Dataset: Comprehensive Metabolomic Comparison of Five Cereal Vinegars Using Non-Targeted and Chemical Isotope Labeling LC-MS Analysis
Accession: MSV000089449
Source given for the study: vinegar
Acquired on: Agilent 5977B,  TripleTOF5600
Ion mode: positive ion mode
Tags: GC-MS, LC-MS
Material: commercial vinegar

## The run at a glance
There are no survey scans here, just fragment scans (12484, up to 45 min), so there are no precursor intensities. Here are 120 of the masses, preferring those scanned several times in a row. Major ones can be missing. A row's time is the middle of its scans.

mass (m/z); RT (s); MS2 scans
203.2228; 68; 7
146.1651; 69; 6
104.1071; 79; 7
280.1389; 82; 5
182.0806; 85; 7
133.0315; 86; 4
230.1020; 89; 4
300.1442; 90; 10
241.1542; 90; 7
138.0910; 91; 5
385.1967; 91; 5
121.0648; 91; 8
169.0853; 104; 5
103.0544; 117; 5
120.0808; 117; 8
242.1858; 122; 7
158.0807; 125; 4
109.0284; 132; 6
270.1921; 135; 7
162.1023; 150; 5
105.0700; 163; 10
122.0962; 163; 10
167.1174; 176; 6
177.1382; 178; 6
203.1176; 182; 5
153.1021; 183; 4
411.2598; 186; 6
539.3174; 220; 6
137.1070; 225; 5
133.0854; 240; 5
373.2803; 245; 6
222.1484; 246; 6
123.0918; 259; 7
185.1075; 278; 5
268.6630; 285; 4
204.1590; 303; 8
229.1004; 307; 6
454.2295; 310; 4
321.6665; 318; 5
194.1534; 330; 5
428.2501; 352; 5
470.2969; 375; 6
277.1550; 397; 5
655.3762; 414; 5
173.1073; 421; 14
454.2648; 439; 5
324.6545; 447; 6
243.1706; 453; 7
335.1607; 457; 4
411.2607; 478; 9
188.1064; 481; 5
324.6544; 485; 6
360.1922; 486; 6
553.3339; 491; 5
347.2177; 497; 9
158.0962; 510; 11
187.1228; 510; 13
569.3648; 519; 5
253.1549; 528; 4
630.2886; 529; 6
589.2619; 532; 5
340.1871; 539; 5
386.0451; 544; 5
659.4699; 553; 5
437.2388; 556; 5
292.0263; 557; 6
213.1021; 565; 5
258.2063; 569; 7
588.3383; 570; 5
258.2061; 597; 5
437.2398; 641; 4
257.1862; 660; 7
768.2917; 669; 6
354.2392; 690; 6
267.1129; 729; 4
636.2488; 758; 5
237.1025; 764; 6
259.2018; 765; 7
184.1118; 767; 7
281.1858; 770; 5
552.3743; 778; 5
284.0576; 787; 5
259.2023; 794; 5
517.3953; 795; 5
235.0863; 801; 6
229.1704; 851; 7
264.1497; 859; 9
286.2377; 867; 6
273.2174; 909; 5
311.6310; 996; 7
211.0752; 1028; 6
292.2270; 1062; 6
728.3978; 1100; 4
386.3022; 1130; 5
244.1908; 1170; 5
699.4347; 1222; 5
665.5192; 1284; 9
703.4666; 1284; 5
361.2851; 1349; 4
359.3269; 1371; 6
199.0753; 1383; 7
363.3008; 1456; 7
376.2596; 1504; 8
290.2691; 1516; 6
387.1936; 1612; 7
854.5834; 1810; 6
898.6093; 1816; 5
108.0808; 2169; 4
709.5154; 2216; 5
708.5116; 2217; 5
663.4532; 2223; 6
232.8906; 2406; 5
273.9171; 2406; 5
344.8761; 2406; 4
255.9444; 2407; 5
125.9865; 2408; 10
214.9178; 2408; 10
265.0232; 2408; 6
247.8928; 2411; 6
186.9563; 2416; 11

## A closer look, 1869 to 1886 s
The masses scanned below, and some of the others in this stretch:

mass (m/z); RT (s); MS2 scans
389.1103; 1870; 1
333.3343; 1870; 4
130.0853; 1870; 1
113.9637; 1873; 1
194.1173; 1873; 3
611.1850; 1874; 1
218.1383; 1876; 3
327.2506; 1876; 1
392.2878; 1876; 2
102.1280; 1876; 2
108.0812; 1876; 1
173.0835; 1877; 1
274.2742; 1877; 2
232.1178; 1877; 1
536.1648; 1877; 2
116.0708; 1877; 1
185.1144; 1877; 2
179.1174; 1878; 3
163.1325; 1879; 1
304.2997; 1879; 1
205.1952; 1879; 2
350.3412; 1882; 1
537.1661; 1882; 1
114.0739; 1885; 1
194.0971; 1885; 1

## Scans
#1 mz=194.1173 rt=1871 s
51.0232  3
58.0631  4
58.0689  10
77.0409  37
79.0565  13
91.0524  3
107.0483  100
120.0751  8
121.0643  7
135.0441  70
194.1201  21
Ion formula C11H16NO2+; adduct and structure open. (p = 1.00).
Fragment ions:
107.0483 C7H7O+ (C4H9NO lost)
121.0643 C8H9O+ (C3H7NO lost)
135.0441 C8H7O2+ (C3H9N lost)

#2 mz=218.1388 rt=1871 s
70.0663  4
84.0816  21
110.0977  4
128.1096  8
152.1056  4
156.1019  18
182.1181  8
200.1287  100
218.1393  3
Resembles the [M+H]+ spectrum of swainsonine (OC1CN2CCCC(O)C2C1O, m/z 174.1125); the precursor differs by +C2H4O. Likely C10H19NO4, observed as [M+H]+. The link is tentative.
Fragment ions:
70.0663 C4H8N+
84.0816 C5H10N+
110.0977 C7H12N+
156.1019 C8H14NO2+ (C2H6O2 lost)
182.1181 C10H16NO2+ (2 H2O lost)
200.1287 C10H18NO3+ (H2O lost)
218.1393 C10H20NO4+ (precursor)

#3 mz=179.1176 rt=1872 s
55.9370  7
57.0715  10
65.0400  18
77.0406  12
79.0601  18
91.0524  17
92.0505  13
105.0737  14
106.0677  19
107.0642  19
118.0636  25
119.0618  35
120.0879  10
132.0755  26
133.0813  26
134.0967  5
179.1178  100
Precursor loses CH3NO to 134.0967. Low-mass fragments fit 134.0967 C9H12N+, 92.0505 C6H6N+.

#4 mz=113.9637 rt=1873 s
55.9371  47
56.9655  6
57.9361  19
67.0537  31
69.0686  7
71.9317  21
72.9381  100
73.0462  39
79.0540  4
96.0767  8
Likely inorganic or metal-containing ion. (p = 0.80)

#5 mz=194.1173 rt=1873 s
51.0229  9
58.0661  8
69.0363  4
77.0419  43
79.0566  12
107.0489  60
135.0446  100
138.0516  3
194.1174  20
Ion formula C11H16NO2+; adduct and structure open. (p = 1.00).
Fragment ions:
51.0229 C4H3+
58.0661 C3H8N+
107.0489 C7H7O+ (C4H9NO lost)
135.0446 C8H7O2+ (C3H9N lost)
194.1174 C11H16NO2+ (precursor)

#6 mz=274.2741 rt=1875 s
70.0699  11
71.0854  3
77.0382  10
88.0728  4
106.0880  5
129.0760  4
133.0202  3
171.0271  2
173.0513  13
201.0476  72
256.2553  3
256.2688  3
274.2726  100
Tentative composition C16H36NO2+.

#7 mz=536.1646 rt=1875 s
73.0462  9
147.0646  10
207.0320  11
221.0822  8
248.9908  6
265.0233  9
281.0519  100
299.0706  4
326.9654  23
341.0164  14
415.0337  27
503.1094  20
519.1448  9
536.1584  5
Likely siloxane background ion. (p = 0.95)

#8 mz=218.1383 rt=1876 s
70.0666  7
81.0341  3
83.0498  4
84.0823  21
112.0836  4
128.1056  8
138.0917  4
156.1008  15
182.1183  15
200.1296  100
Ion formula C10H20NO4+; adduct and structure open. (p = 1.00).
Fragment ions:
156.1008 C8H14NO2+ (C2H6O2 lost)
182.1183 C10H16NO2+ (2 H2O lost)
200.1296 C10H18NO3+ (H2O lost)

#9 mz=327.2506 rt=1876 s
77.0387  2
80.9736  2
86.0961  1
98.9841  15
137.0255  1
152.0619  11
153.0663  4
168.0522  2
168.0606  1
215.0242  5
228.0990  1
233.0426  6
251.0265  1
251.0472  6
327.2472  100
Low-mass fragments fit 86.0961 C5H12N+, 77.0387 C6H5+.

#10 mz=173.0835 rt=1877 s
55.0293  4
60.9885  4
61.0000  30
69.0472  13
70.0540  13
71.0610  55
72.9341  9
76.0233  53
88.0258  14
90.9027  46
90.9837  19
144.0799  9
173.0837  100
Low-mass fragments fit 71.0610 C3H7N2+, 55.0293 C2H3N2+.

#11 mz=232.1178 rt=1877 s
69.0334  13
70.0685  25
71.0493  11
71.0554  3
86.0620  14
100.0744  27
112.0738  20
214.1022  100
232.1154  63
Tentative composition C10H18NO5+. The call may need more than this one scan.

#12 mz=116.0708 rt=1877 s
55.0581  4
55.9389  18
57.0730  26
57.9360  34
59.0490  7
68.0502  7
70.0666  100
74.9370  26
Ion formula C5H10NO2+; adduct and structure open. Some main peaks are unassigned, so the spectrum may be mixed.

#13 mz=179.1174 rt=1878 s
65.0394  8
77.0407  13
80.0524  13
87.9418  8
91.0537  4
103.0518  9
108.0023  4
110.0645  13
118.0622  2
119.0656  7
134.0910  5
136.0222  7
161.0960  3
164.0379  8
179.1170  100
Low-mass fragments fit 91.0537 C7H7+, 65.0394 C5H5+. Commonly read as 91.0537 (benzyl or tropylium), though other structures fit.

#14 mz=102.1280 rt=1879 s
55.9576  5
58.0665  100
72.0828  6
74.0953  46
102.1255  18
Ion formula C6H16N+; adduct and structure open. A better scan would help confirm this.

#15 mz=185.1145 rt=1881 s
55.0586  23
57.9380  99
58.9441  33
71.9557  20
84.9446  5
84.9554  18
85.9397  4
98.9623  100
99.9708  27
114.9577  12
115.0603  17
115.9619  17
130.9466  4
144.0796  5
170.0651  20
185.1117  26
Likely inorganic or metal-containing ion. (p = 0.80)

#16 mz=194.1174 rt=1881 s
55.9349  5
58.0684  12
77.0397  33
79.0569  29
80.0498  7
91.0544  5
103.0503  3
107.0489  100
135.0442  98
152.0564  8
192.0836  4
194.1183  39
Ion formula C11H16NO2+; adduct and structure open. (p = 1.00).
Fragment ions:
77.0397 C6H5+
80.0498 C5H6N+
91.0544 C7H7+
107.0489 C7H7O+ (C4H9NO lost)
135.0442 C8H7O2+ (C3H9N lost)
194.1183 C11H16NO2+ (precursor)

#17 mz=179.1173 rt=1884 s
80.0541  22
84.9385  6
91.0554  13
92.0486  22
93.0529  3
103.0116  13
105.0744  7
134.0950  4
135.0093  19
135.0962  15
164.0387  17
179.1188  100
Tentative composition C10H15N2O+.

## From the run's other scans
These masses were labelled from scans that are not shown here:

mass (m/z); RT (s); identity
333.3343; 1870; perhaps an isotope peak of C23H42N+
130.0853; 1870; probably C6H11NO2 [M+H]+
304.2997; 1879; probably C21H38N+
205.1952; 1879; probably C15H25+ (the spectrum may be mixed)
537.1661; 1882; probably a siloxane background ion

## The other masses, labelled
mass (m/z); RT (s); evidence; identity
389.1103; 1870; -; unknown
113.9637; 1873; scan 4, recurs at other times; probably an inorganic or metal-containing ion (perhaps background, or a peak's tail)
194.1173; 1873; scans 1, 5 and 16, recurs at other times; C11H16NO2+ (perhaps background, or a peak's tail)
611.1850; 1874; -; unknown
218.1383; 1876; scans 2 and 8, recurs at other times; probably C10H19NO4 [M+H]+ (perhaps background, or a peak's tail)
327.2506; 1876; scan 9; unknown
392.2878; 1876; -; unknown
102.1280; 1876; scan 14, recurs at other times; probably C6H16N+ (perhaps background, or a peak's tail)
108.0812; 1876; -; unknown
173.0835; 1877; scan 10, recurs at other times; unknown (perhaps background, or a peak's tail)
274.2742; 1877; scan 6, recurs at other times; tentatively C16H36NO2+ (perhaps background, or a peak's tail)
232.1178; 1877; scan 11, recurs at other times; tentatively C10H18NO5+ (perhaps background, or a peak's tail)
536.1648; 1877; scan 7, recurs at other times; probably a siloxane background ion (perhaps background, or a peak's tail)
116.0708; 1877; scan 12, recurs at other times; probably C5H10NO2+ (the spectrum may be mixed) (perhaps background, or a peak's tail)
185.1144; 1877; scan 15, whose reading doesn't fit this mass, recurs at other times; unknown (perhaps background, or a peak's tail)
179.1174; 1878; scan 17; tentatively C10H15N2O+
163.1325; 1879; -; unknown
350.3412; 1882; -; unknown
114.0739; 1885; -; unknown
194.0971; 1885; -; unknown